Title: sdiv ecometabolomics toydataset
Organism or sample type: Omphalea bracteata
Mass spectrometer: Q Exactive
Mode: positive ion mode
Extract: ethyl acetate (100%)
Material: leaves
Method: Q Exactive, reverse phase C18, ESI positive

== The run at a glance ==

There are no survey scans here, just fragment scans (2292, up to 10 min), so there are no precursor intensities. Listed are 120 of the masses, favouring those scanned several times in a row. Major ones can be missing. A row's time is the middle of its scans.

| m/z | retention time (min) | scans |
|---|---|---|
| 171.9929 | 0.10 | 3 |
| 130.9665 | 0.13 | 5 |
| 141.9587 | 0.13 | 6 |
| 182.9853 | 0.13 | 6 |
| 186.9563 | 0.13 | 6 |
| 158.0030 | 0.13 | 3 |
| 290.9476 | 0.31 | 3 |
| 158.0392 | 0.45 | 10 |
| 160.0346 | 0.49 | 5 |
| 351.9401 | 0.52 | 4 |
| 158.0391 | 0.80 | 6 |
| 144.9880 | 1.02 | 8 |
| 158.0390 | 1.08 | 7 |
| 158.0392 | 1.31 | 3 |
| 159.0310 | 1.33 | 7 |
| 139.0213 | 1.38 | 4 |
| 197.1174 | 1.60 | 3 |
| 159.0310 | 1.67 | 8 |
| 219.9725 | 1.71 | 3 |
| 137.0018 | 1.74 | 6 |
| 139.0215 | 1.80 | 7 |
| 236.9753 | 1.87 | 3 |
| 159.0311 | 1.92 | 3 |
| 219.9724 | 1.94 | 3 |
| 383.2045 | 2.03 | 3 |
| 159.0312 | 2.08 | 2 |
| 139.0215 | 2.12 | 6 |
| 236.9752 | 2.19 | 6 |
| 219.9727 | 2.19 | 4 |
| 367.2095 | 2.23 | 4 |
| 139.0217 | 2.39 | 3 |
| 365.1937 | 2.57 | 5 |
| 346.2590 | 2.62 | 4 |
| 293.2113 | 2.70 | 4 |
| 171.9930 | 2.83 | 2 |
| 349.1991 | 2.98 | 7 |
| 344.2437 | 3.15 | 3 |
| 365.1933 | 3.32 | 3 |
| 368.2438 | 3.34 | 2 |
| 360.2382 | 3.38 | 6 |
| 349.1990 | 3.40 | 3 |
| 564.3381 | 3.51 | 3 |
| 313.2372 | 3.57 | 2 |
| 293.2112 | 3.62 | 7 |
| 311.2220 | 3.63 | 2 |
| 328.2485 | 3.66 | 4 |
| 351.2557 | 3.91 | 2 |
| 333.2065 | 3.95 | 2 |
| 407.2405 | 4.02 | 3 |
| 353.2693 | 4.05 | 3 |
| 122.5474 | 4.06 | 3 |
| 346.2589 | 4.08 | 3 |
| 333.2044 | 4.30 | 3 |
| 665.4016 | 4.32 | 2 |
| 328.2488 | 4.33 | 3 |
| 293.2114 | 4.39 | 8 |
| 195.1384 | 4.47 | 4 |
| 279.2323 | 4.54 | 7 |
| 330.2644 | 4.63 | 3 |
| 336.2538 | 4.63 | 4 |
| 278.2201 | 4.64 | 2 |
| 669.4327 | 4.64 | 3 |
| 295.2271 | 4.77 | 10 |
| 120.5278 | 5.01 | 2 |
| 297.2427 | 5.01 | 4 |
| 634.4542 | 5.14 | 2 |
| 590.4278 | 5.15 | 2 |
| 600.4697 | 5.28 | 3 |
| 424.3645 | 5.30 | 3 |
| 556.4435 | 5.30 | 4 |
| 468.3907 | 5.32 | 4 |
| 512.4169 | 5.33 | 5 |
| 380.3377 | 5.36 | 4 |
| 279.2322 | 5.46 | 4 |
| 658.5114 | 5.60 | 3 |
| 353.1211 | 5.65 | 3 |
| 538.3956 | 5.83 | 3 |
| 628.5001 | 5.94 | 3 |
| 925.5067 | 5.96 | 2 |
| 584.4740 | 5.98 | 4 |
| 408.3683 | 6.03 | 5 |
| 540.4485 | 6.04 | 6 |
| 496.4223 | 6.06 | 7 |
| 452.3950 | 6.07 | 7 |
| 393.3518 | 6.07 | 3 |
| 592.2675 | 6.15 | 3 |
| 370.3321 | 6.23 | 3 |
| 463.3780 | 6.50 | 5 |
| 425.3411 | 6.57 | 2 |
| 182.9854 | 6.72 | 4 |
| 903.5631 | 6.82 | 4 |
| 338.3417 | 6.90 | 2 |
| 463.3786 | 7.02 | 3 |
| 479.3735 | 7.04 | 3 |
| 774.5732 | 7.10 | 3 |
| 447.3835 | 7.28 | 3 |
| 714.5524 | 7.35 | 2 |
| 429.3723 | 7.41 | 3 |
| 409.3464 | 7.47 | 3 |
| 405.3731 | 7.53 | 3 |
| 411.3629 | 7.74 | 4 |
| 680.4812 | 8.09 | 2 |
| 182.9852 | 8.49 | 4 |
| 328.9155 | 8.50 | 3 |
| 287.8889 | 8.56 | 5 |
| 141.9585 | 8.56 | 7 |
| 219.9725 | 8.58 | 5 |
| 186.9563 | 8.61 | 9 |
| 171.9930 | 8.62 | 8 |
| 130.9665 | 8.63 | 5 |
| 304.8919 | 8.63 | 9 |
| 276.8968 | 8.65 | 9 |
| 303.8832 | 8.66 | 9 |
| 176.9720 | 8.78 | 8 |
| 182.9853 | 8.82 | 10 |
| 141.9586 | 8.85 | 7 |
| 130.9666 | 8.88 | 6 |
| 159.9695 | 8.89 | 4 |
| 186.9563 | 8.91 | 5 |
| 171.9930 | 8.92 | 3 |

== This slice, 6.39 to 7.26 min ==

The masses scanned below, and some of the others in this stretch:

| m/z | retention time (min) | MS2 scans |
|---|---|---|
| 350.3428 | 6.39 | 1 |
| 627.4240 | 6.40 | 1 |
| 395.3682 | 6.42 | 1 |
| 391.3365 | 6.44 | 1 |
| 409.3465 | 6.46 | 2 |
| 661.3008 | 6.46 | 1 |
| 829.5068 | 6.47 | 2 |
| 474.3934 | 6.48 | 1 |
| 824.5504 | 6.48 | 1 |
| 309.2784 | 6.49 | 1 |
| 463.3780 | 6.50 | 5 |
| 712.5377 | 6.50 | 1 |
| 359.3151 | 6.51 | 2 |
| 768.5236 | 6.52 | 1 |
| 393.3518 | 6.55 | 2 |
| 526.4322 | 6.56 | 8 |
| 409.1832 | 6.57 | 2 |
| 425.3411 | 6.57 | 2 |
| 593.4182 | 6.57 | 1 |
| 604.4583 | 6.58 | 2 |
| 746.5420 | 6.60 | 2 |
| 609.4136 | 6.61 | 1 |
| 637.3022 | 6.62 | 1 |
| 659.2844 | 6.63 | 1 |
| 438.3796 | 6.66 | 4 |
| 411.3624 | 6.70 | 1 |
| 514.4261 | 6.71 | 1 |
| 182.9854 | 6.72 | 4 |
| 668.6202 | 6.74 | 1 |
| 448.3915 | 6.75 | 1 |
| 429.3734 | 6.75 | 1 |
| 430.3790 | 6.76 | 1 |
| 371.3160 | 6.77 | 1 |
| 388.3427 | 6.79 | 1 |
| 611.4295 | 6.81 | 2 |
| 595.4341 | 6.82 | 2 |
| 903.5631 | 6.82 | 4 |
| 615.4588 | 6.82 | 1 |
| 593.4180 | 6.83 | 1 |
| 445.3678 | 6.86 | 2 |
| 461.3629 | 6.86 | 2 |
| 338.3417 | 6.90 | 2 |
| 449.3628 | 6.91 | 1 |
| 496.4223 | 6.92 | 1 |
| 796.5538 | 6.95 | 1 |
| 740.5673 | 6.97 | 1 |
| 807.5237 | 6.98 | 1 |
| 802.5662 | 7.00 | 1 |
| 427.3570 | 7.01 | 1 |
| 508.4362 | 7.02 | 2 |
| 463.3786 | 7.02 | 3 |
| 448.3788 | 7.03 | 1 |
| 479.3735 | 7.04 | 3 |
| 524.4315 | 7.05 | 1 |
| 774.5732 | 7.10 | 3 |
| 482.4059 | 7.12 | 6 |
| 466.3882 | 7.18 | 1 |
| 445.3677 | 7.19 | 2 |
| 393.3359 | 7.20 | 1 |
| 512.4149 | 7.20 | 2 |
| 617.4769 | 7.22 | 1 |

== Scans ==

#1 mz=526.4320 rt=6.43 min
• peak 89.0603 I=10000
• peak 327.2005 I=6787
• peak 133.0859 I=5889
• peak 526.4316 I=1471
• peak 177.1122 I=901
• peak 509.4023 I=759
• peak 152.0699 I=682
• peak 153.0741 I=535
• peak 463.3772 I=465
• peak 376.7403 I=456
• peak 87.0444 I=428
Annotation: Ion C27H60NO8+, likely [M+NH4]+ of C27H56O8; structure open. Likely class: Organooxygen compounds.
Assigned peaks:
- 87.0444: C4H7O2+
- 526.4316: C27H60NO8+ precursor
Structure candidates for C27H56O8 [M+NH4]+, most likely first:
- CCCCCCCCCCCCCOCCOCCOCCOCCOCCOCCOCCO: 19%
- CCCCCCCCCCCC(C)OCCOCCOCCOCCOCCOCCOCCO (in silico): 10%
- other: 71%

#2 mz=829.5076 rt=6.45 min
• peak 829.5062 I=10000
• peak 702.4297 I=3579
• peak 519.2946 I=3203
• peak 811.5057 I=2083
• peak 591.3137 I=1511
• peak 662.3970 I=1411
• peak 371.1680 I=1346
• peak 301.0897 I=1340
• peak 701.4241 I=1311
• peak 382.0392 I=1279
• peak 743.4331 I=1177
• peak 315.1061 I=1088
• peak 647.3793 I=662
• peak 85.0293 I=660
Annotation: Low-mass fragments fit 85.0293 C4H5O2+.

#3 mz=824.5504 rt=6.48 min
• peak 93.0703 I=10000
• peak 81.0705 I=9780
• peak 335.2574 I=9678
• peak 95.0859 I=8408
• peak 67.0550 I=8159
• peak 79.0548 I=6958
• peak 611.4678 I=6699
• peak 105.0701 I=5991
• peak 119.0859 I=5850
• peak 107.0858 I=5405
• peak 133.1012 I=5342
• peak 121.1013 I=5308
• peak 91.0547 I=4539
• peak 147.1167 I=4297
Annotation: Low-mass fragments fit 147.1167 C11H15+, 133.1012 C10H13+, 121.1013 C9H13+, 119.0859 C9H11+, 107.0858 C8H11+, 105.0701 C8H9+, 95.0859 C7H11+, 93.0703 C7H9+, 91.0547 C7H7+, 81.0705 C6H9+, 79.0548 C6H7+, 67.0550 C5H7+.

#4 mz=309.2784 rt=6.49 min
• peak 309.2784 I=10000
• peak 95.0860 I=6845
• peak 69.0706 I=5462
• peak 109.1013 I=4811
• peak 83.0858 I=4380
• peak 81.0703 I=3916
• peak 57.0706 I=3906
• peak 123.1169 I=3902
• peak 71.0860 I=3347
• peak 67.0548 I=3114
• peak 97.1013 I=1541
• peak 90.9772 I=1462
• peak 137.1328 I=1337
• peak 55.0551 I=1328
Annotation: The ion is C20H37O2+. Likely class: Fatty Acyls.
Assigned peaks:
- 55.0551: C4H7+
- 57.0706: C4H9+
- 67.0548: C5H7+
- 69.0706: C5H9+
- 71.0860: C5H11+
- 81.0703: C6H9+
- 83.0858: C6H11+
- 95.0860: C7H11+
- 97.1013: C7H13+
- 109.1013: C8H13+
- 123.1169: C9H15+
- 137.1328: C10H17+
- 309.2784: C20H37O2+ precursor

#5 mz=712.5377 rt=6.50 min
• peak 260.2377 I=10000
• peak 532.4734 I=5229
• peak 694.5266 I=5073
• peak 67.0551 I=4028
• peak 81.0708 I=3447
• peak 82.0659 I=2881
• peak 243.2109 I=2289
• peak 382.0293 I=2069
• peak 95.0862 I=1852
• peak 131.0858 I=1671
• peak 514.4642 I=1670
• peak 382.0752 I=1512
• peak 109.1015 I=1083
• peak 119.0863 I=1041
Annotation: A weak lead: HexCer 34:3;O3, C40H73NO9, [M+H]+.
Assigned peaks:
- 67.0551: C5H7+
- 81.0708: C6H9+
- 82.0659: C5H8N+
- 95.0862: C7H11+
- 109.1015: C8H13+
- 119.0863: C9H11+
- 131.0858: C10H11+
- 243.2109: C18H27+
- 260.2377: C18H30N+
- 514.4642: C34H60NO2+
- 532.4734: C34H62NO3+
- 694.5266: C40H72NO8+ loss of H2O

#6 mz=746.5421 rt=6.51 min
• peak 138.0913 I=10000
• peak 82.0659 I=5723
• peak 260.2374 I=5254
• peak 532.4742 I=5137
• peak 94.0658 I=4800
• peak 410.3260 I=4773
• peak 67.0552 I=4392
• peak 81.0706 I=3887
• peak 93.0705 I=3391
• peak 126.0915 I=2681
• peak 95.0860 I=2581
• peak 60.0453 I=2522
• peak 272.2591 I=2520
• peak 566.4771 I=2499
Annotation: Candidate ion formulas, none certain: C40H76NO11+, score 0.70. If C40H76NO11+: assigned ions: 532.4742 C34H62NO3+, 410.3260 C24H44NO4+, 272.2591 C16H34NO2+, 260.2374 C18H30N+, 138.0913 C8H12NO+, 126.0915 C7H12NO+, 95.0860 C7H11+, 94.0658 C6H8N+, 93.0705 C7H9+, 82.0659 C5H8N+, 81.0706 C6H9+, 67.0552 C5H7+, 60.0453 C2H6NO+.

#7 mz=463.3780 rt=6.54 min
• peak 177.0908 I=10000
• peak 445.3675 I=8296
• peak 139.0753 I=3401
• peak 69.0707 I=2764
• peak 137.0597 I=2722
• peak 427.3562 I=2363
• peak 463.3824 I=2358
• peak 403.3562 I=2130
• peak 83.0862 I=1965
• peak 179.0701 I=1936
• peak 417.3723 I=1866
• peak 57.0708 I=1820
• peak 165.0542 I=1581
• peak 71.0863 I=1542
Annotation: Ion C29H51O4+, likely [M+H]+ of C29H50O4; structure open.
Assigned peaks:
- 57.0708: C4H9+
- 69.0707: C5H9+
- 71.0863: C5H11+
- 83.0862: C6H11+
- 137.0597: C8H9O2+
- 139.0753: C8H11O2+
- 177.0908: C11H13O2+
- 179.0701: C10H11O3+
- 417.3723: C28H49O2+ loss of CH2O2
- 445.3675: C29H49O3+ loss of H2O
- 463.3824: C29H51O4+ precursor
Structure candidates for C29H50O4 [M+H]+, most likely first:
- CC1=C(C)C(=O)C2(CCC(C)(O)CCCC(C)CCCC(C)CCCC(C)C)OC2(C)C1=O: 12%
- Alpha-Tocospiro A, CC(=O)C1(O)C(C)=C(C)C(=O)C12CCC(C)(CCCC(C)CCCC(C)CCCC(C)C)O2: 8%
- CC1=C(CCC(C)(O)CCCC(C)CCCC(C)CCCC(C)C)C(=O)C2(C)OC2(C)C1=O: 8%
- CC(=O)C12OC(C)(CCCC(C)CCCC(C)CCCC(C)C)CCC1(O)C(=O)C(C)=C2C: 6%
- CC1=C(C)C(=O)C2(CCC(C)(CCCC(C)CCCC(C)CCCC(C)C)O2)C(C)(O)C1=O: 4%
- other: 62%

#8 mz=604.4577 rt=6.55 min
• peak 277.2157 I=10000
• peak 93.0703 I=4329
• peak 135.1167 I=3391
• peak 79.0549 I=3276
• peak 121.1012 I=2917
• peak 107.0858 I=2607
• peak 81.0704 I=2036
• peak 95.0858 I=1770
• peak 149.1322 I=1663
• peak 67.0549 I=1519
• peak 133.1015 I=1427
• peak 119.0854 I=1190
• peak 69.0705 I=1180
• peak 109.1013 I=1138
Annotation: Ion formula probably C36H62NO6+.
Assigned peaks:
- 67.0549: C5H7+
- 69.0705: C5H9+
- 79.0549: C6H7+
- 81.0704: C6H9+
- 93.0703: C7H9+
- 95.0858: C7H11+
- 107.0858: C8H11+
- 109.1013: C8H13+
- 119.0854: C9H11+
- 121.1012: C9H13+
- 133.1015: C10H13+
- 135.1167: C10H15+
- 149.1322: C11H17+

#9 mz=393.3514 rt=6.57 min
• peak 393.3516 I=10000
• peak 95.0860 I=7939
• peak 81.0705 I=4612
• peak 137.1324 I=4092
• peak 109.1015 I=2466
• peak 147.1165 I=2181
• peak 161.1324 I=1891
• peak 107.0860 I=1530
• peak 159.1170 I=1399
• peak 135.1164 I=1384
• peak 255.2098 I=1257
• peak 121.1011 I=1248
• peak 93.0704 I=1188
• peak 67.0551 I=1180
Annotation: Ion formula probably C29H45+.
Assigned peaks:
- 67.0551: C5H7+
- 81.0705: C6H9+
- 93.0704: C7H9+
- 95.0860: C7H11+
- 107.0860: C8H11+
- 109.1015: C8H13+
- 121.1011: C9H13+
- 135.1164: C10H15+
- 137.1324: C10H17+
- 147.1165: C11H15+
- 159.1170: C12H15+
- 161.1324: C12H17+
- 393.3516: C29H45+ precursor

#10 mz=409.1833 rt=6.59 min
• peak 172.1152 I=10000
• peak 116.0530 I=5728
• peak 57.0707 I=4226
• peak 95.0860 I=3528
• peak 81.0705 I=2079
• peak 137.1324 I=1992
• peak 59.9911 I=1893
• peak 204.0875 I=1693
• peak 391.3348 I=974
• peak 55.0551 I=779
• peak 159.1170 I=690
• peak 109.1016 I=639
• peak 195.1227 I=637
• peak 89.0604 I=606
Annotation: Ion formula probably C19H30NaO8+. The call may need more than this one scan. Some main peaks are unassigned, so the spectrum may be mixed.

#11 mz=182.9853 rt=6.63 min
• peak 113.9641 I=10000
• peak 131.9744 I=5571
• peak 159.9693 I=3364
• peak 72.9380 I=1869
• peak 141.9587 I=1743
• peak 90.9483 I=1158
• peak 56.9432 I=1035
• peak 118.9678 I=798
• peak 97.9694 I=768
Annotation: Likely inorganic or metal-containing ion.

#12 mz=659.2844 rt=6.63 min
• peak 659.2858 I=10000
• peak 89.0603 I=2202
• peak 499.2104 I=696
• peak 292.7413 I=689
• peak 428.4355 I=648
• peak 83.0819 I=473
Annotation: Ion C37H40N4NaO6+, likely [M+Na]+ of C37H40N4O6; structure open. Likely class: Tetrapyrroles and derivatives. Another ion of the same compound would help confirm this.

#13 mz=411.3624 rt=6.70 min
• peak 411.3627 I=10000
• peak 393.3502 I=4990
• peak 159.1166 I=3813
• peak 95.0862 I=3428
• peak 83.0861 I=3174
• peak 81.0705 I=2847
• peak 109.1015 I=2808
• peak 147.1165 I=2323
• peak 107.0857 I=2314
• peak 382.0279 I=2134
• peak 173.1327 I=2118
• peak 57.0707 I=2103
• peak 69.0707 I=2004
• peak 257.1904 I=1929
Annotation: The ion is C29H47O+. Likely class: Steroids and steroid derivatives.
Assigned peaks:
- 57.0707: C4H9+
- 69.0707: C5H9+
- 81.0705: C6H9+
- 83.0861: C6H11+
- 95.0862: C7H11+
- 107.0857: C8H11+
- 109.1015: C8H13+
- 147.1165: C11H15+
- 159.1166: C12H15+
- 173.1327: C13H17+
- 257.1904: C18H25O+
- 411.3627: C29H47O+ precursor

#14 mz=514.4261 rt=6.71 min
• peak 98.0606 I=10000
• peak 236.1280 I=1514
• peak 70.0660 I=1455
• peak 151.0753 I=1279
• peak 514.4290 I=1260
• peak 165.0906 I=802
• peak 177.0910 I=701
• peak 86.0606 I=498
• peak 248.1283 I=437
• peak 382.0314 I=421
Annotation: Formula C33H55NO3 ([M+H]+), rings plus double bonds: 7. No structure assigned.
Assigned peaks:
- 70.0660: C4H8N+
- 86.0606: C4H8NO+
- 98.0606: C5H8NO+
- 151.0753: C9H11O2+
- 177.0910: C11H13O2+
- 236.1280: C13H18NO3+
- 248.1283: C14H18NO3+
- 514.4290: C33H56NO3+ precursor

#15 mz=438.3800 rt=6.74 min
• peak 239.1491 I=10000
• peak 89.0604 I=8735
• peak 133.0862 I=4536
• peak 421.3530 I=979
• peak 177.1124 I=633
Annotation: Ion C23H52NO6+, likely [M+NH4]+ of C23H48O6; structure open. Likely class: Organooxygen compounds.
Assigned peaks:
- 239.1491: C10H23O6+
- 421.3530: C23H49O6+ loss of NH3
Structure candidates for C23H48O6 [M+NH4]+, most likely first:
- 2-[2-[2-[2-(2-tridecoxyethoxy)ethoxy]ethoxy]ethoxy]ethanol, CCCCCCCCCCCCCOCCOCCOCCOCCOCCO: 20%
- CCCCCCCCCCCC(C)OCCOCCOCCOCCOCCO (in silico): 11%
- other: 69%

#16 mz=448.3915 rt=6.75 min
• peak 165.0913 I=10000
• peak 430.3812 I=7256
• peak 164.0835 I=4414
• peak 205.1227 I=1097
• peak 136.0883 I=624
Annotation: Losses from the precursor: H2O to 430.3812. Candidate ion formulas, none certain: C27H50N3O2+, score 0.61. Top candidate: [M+H]+ of C27H49N3O2. If C27H50N3O2+: assigned product ions: 430.3812 C27H48N3O+, 205.1227 C13H17O2+, 165.0913 C10H13O2+, 136.0883 C7H10N3+.

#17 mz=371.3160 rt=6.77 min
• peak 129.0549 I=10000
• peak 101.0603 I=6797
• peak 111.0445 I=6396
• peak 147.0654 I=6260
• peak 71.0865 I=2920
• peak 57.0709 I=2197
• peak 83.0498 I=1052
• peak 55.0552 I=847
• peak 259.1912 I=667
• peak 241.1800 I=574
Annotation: Di(2-ethylhexyl) adipate, C22H42O4, [M+H]+, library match (level 2). SMILES CCCCC(CC)COC(=O)CCCCC(=O)OCC(CC)CCCC No standard was run, so an isomer is possible. Class: Lipids and lipid-like molecules / Fatty Acyls.
Assigned peaks:
- 55.0552: C4H7+
- 57.0709: C4H9+ (*CCCC)
- 71.0865: C5H11+
- 83.0498: C5H7O+
- 101.0603: C5H9O2+
- 111.0445: C6H7O2+
- 129.0549: C6H9O3+
- 147.0654: C6H11O4+
- 241.1800: C14H25O3+ (*C(=O)CCCCC(=O)OCC(CC)CCCC)
- 259.1912: C14H27O4+ (*OC(=O)CCCCC(=O)OCC(CC)CCCC)

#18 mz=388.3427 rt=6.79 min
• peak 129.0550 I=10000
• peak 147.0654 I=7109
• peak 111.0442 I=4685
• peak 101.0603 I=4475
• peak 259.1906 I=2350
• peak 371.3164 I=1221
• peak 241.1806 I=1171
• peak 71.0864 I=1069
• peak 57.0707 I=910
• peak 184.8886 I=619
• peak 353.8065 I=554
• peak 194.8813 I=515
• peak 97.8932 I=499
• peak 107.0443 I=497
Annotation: Comes out with scan 17, and together they fit one molecule, C22H42O4, as [M+H]+ there and [M+NH4]+ here. C22H42O4, seen as [M+NH4]+; assigned to Di(2-ethylhexyl) adipate, CCCCC(CC)COC(=O)CCCCC(=O)OCC(CC)CCCC. Likely class: Fatty Acyls.
Assigned peaks:
- 57.0707: C4H9+ (*CCCC)
- 71.0864: C5H11+
- 101.0603: C5H9O2+
- 111.0442: C6H7O2+
- 129.0550: C6H9O3+
- 147.0654: C6H11O4+
- 259.1906: C14H27O4+ (*OC(=O)CCCCC(=O)OCC(CC)CCCC)
- 371.3164: C22H43O4+ loss of NH3
Structure candidates for C22H42O4 [M+NH4]+, most likely first:
- Di(2-ethylhexyl) adipate, CCCCC(CC)COC(=O)CCCCC(=O)OCC(CC)CCCC: 90%
- other: 10%

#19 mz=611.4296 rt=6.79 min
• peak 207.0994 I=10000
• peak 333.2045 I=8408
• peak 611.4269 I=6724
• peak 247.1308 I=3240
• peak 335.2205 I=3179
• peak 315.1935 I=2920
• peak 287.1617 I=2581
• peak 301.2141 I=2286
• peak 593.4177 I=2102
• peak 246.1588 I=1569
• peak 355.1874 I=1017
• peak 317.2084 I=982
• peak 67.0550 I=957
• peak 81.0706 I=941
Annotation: Ion formula probably C36H60NaO6+. This scan alone may not settle the call.
Assigned peaks:
- 67.0550: C5H7+
- 81.0706: C6H9+
- 207.0994: C10H16NaO3+
- 247.1308: C13H20NaO3+
- 287.1617: C16H24NaO3+
- 301.2141: C18H30NaO2+
- 315.1935: C18H28NaO3+
- 317.2084: C18H30NaO3+
- 333.2045: C18H30NaO4+
- 335.2205: C18H32NaO4+
- 593.4177: C36H58NaO5+ loss of H2O
- 611.4269: C36H60NaO6+ precursor

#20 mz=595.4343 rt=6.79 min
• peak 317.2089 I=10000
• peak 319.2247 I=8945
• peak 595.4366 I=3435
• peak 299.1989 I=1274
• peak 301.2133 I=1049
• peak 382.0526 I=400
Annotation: Ion C36H60NaO5+, likely [M+Na]+ of C36H60O5; structure open.
Assigned peaks:
- 299.1989: C18H28NaO2+
- 317.2089: C18H30NaO3+
- 319.2247: C18H32NaO3+
- 595.4366: C36H60NaO5+ precursor

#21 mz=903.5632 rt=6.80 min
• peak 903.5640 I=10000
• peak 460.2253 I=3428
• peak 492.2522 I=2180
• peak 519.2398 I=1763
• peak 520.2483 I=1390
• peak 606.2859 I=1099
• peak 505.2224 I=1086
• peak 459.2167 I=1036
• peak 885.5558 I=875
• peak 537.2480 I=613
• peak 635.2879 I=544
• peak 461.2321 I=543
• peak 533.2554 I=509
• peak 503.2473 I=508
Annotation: Ion C55H75N4O7+, likely [M+H]+ of C55H74N4O7; structure open. Likely class: Tetrapyrroles and derivatives.
Assigned peaks:
- 460.2253: C27H30N3O4+
- 492.2522: C28H34N3O5+
- 537.2480: C29H35N3O7+•
- 606.2859: C38H40NO6+
- 635.2879: C37H39N4O6+
- 885.5558: C55H73N4O6+ loss of H2O
- 903.5640: C55H75N4O7+ precursor
Structure candidates for C55H74N4O7 [M+H]+, most likely first:
- C=Cc1c(C)c2cc3nc(c4c5nc(cc6[nH]c(cc1[nH]2)c(C)c6CC)C(C)=C5C(=O)OC4(O)C(=O)OC)C(CCC(=O)OCC=C(C)CCCC(C)CCCC(C)CCCC(C)C)C3C: 18%
- C=Cc1c(C)c2cc3nc(c4c5nc(cc6[nH]c(cc1[nH]2)c(C)c6CC)C(C)=C5C1(O)OOC41C(=O)OC)C(CCC(=O)OCC=C(C)CCCC(C)CCCC(C)CCCC(C)C)C3C: 3%
- other: 79%

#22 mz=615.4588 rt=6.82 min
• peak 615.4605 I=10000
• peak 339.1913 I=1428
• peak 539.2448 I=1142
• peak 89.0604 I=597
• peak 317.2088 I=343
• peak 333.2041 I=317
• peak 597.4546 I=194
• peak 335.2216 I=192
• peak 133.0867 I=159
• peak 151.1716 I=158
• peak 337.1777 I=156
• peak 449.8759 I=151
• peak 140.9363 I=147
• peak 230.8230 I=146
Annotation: Ion formula probably C36H64NaO6+. This scan alone may not settle the call.

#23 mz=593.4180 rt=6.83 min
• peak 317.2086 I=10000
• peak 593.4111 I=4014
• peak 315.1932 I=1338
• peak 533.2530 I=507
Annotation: Ion formula probably C36H58NaO5+. Another ion of the same compound would help confirm this.
Assigned peaks:
- 315.1932: C18H28NaO3+
- 317.2086: C18H30NaO3+

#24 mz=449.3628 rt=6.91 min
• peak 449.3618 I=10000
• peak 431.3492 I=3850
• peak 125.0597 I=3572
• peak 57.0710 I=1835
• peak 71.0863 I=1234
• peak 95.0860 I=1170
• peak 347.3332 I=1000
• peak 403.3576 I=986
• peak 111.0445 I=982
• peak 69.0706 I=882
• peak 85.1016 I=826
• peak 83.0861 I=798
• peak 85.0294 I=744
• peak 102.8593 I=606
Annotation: Ion formula probably C28H49O4+.
Assigned peaks:
- 57.0710: C4H9+
- 69.0706: C5H9+
- 71.0863: C5H11+
- 83.0861: C6H11+
- 85.0294: C4H5O2+
- 85.1016: C6H13+
- 95.0860: C7H11+
- 111.0445: C6H7O2+
- 125.0597: C7H9O2+
- 347.3332: C24H43O+
- 403.3576: C27H47O2+ loss of CH2O2
- 449.3618: C28H49O4+ precursor

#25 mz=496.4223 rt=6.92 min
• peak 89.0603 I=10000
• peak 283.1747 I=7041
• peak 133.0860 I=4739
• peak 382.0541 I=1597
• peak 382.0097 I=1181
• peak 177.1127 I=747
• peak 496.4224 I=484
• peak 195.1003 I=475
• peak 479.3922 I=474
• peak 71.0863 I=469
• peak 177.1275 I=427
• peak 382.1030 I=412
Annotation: Ion C26H58NO7+, likely [M+NH4]+ of C26H54O7; structure open.
Assigned peaks:
- 71.0863: C5H11+
- 177.1275: C12H17O+
- 496.4224: C26H58NO7+ precursor

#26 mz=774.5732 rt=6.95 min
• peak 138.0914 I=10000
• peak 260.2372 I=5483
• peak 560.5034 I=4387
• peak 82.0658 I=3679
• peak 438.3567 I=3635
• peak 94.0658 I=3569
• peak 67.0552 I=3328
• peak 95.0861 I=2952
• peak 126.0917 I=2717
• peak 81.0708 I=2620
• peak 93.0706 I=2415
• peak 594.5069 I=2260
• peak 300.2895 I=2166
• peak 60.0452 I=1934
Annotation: Low-mass fragments fit 95.0861 C7H11+, 94.0658 C6H8N+, 93.0706 C7H9+, 82.0658 C5H8N+, 81.0708 C6H9+, 67.0552 C5H7+, 60.0452 C2H6NO+.

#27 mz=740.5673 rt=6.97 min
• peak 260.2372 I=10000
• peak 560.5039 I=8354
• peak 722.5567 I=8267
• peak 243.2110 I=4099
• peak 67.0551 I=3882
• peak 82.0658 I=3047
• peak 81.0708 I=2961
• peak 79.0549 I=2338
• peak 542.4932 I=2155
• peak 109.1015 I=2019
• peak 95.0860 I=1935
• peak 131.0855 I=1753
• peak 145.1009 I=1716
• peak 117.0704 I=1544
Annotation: A weak lead: HexCer 36:3;O3, C42H77NO9, [M+H]+.
Assigned peaks:
- 67.0551: C5H7+
- 79.0549: C6H7+
- 81.0708: C6H9+
- 82.0658: C5H8N+
- 95.0860: C7H11+
- 109.1015: C8H13+
- 117.0704: C9H9+
- 131.0855: C10H11+
- 145.1009: C11H13+
- 243.2110: C18H27+
- 260.2372: C18H30N+
- 722.5567: C42H76NO8+ loss of H2O

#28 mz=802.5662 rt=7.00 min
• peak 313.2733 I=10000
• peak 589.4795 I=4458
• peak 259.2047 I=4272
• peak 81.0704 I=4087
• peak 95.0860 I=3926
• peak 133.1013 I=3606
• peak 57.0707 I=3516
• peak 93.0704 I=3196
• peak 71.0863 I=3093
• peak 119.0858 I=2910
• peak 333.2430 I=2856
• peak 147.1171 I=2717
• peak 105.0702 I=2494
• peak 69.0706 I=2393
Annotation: Low-mass fragments fit 147.1171 C11H15+, 133.1013 C10H13+, 119.0858 C9H11+, 105.0702 C8H9+, 95.0860 C7H11+, 93.0704 C7H9+, 81.0704 C6H9+, 71.0863 C5H11+, 69.0706 C5H9+, 57.0707 C4H9+.

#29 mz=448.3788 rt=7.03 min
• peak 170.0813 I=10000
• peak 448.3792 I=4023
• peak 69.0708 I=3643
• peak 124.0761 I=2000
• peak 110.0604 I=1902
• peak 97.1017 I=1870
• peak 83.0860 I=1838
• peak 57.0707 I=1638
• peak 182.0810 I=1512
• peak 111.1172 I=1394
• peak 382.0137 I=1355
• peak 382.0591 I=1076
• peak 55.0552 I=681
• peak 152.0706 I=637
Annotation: The ion is C28H50NO3+.
Assigned peaks:
- 55.0552: C4H7+
- 57.0707: C4H9+
- 69.0708: C5H9+
- 83.0860: C6H11+
- 97.1017: C7H13+
- 110.0604: C6H8NO+
- 111.1172: C8H15+
- 124.0761: C7H10NO+
- 152.0706: C8H10NO2+
- 170.0813: C8H12NO3+
- 182.0810: C9H12NO3+
- 448.3792: C28H50NO3+ precursor

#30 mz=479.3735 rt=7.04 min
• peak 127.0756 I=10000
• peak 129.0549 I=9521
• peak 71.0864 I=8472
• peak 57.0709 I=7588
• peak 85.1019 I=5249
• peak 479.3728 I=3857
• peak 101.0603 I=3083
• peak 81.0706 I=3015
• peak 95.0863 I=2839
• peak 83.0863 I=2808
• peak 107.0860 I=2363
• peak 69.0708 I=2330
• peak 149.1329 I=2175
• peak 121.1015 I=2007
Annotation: Ion formula probably C29H51O5+. Another ion of the same compound would help confirm this.
Assigned peaks:
- 57.0709: C4H9+
- 69.0708: C5H9+
- 71.0864: C5H11+
- 81.0706: C6H9+
- 83.0863: C6H11+
- 85.1019: C6H13+
- 95.0863: C7H11+
- 101.0603: C5H9O2+
- 107.0860: C8H11+
- 121.1015: C9H13+
- 127.0756: C7H11O2+
- 129.0549: C6H9O3+
- 149.1329: C11H17+
- 479.3728: C29H51O5+ precursor

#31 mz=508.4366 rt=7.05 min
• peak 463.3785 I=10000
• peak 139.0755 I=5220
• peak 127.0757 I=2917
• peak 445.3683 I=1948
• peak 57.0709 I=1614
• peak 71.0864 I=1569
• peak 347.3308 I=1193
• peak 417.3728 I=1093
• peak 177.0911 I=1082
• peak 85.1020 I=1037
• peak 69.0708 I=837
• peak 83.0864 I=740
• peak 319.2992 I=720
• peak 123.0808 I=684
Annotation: Ion formula probably C31H58NO4+.
Assigned peaks:
- 57.0709: C4H9+
- 69.0708: C5H9+
- 71.0864: C5H11+
- 83.0864: C6H11+
- 85.1020: C6H13+
- 123.0808: C8H11O+
- 127.0757: C7H11O2+
- 139.0755: C8H11O2+
- 177.0911: C11H13O2+
- 319.2992: C22H39O+
- 347.3308: C24H43O+
- 417.3728: C28H49O2+ loss of C3H9NO2
- 445.3683: C29H49O3+
- 463.3785: C29H51O4+ loss of C2H7N

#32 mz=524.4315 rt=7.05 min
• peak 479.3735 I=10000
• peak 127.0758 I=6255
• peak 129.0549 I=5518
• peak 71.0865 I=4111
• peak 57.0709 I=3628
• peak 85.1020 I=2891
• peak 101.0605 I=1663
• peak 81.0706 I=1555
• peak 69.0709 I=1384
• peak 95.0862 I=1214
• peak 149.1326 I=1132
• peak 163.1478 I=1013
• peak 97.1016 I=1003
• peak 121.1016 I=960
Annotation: Formula only (level 4): ion C31H58NO5+; adduct uncertain.
Assigned peaks:
- 57.0709: C4H9+
- 69.0709: C5H9+
- 71.0865: C5H11+
- 81.0706: C6H9+
- 85.1020: C6H13+
- 95.0862: C7H11+
- 97.1016: C7H13+
- 101.0605: C5H9O2+
- 121.1016: C9H13+
- 127.0758: C7H11O2+
- 129.0549: C6H9O3+
- 149.1326: C11H17+
- 163.1478: C12H19+
- 479.3735: C29H51O5+ loss of C2H7N

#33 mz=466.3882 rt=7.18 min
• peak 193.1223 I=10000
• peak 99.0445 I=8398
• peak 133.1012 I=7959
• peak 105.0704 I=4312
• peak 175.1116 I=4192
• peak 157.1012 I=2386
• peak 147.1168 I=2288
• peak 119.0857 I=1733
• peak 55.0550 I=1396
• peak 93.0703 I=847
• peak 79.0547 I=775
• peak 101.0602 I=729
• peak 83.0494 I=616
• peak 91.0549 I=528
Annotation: Ion C28H52NO4+, likely [M+NH4]+ of C28H48O4; structure open.
Assigned peaks:
- 55.0550: C4H7+
- 79.0547: C6H7+
- 83.0494: C5H7O+
- 91.0549: C7H7+
- 93.0703: C7H9+
- 99.0445: C5H7O2+
- 101.0602: C5H9O2+
- 105.0704: C8H9+
- 119.0857: C9H11+
- 133.1012: C10H13+
- 147.1168: C11H15+
- 157.1012: C12H13+
- 175.1116: C12H15O+
- 193.1223: C12H17O2+

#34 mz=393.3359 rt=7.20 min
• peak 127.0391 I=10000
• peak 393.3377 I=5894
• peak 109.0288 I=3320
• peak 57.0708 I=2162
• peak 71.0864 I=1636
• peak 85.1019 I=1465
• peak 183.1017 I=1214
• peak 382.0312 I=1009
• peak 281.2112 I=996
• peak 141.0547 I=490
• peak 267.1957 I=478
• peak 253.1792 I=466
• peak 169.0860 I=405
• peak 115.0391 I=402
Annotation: The ion is C25H45O3+.
Assigned peaks:
- 57.0708: C4H9+
- 71.0864: C5H11+
- 85.1019: C6H13+
- 109.0288: C6H5O2+
- 115.0391: C5H7O3+
- 127.0391: C6H7O3+
- 141.0547: C7H9O3+
- 169.0860: C9H13O3+
- 183.1017: C10H15O3+
- 267.1957: C16H27O3+
- 281.2112: C17H29O3+
- 393.3377: C25H45O3+ precursor

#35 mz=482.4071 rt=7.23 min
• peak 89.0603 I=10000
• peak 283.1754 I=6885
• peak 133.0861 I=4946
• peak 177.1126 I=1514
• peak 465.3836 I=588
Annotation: Ion C25H56NO7+, likely [M+NH4]+ of C25H52O7; structure open. Likely class: Organooxygen compounds.
Assigned peaks:
- 283.1754: C12H27O7+
Structure candidates for C25H52O7 [M+NH4]+, most likely first:
- CCCCCCCCCCCCCOCCOCCOCCOCCOCCOCCO: 50%
- other: 50%

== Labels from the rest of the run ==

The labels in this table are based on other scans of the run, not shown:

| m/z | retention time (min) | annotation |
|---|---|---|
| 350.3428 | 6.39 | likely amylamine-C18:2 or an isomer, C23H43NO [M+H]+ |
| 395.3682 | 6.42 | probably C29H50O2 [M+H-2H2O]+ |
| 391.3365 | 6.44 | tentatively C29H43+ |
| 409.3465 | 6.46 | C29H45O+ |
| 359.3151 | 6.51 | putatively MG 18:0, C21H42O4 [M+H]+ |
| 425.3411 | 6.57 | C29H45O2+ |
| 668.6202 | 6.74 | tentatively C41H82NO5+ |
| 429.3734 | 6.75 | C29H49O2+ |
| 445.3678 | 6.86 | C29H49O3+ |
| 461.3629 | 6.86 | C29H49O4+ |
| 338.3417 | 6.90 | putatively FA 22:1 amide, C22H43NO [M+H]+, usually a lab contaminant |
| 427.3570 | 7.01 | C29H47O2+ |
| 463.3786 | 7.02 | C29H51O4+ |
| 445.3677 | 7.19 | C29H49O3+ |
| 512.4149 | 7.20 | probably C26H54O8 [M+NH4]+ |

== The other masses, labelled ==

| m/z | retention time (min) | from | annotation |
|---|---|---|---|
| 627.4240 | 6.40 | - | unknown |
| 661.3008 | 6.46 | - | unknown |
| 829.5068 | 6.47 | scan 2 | unknown |
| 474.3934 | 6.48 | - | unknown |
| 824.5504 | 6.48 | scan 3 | unknown |
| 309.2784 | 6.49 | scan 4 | C20H37O2+ |
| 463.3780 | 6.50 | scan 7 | probably C29H50O4 [M+H]+ |
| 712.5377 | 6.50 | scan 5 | tentatively HexCer 34:3;O3, C40H73NO9 [M+H]+ |
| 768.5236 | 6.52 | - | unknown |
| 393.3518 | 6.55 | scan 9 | tentatively C29H45+ |
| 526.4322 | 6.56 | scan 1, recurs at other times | probably C27H56O8 [M+NH4]+ (perhaps background, or a peak's tail) |
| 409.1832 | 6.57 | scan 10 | tentatively C19H30NaO8+ (the spectrum may be mixed) |
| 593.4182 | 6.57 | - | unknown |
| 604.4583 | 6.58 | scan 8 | tentatively C36H62NO6+ |
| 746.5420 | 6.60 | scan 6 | unknown |
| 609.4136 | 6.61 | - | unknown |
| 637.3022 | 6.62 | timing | probably [M+H]+ of the molecule that gives 659.2844 (C37H40N4O6) |
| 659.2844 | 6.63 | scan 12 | probably C37H40N4O6 [M+Na]+ |
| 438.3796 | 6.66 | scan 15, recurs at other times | probably C23H48O6 [M+NH4]+ (perhaps background, or a peak's tail) |
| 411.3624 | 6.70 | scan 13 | C29H47O+ |
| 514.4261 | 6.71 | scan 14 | probably C33H55NO3 [M+H]+ |
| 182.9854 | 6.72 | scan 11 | probably an inorganic or metal-containing ion |
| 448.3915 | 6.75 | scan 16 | unknown |
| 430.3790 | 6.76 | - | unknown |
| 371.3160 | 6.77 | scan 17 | putatively Di(2-ethylhexyl) adipate, C22H42O4 [M+H]+, usually a lab contaminant |
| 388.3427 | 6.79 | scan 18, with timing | probably [M+NH4]+ of the molecule that gives 371.3160 (putatively Di(2-ethylhexyl) adipate), usually a lab contaminant |
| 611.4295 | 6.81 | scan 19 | tentatively C36H60NaO6+ |
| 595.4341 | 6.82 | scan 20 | probably C36H60O5 [M+Na]+ |
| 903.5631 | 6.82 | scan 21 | probably C55H74N4O7 [M+H]+ |
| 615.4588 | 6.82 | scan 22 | tentatively C36H64NaO6+ |
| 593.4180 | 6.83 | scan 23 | tentatively C36H58NaO5+ |
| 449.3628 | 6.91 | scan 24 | tentatively C28H49O4+ |
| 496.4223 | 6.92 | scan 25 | probably C26H54O7 [M+NH4]+ |
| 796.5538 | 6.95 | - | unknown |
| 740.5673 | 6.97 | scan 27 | tentatively HexCer 36:3;O3, C42H77NO9 [M+H]+ |
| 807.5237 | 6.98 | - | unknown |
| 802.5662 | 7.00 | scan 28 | unknown |
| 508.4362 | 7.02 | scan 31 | tentatively C31H58NO4+ |
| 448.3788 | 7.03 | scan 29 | C28H50NO3+ |
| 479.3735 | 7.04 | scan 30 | tentatively C29H51O5+ |
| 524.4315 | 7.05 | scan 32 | C31H58NO5+ |
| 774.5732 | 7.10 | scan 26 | unknown |
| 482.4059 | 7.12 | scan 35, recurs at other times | probably C25H52O7 [M+NH4]+ (perhaps background, or a peak's tail) |
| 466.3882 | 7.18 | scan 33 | probably C28H48O4 [M+NH4]+ |
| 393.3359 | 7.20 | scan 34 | C25H45O3+ |
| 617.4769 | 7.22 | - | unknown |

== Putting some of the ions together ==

- At 6.63 min, 2 masses probably come from one molecule, C37H40N4O6: 659.2844 [M+Na]+ and 637.3022 [M+H]+.
- At 6.77 min, 2 masses probably come from one molecule, putatively Di(2-ethylhexyl) adipate (C22H42O4), usually a lab contaminant: 371.3160 [M+H]+ and 388.3427 [M+NH4]+.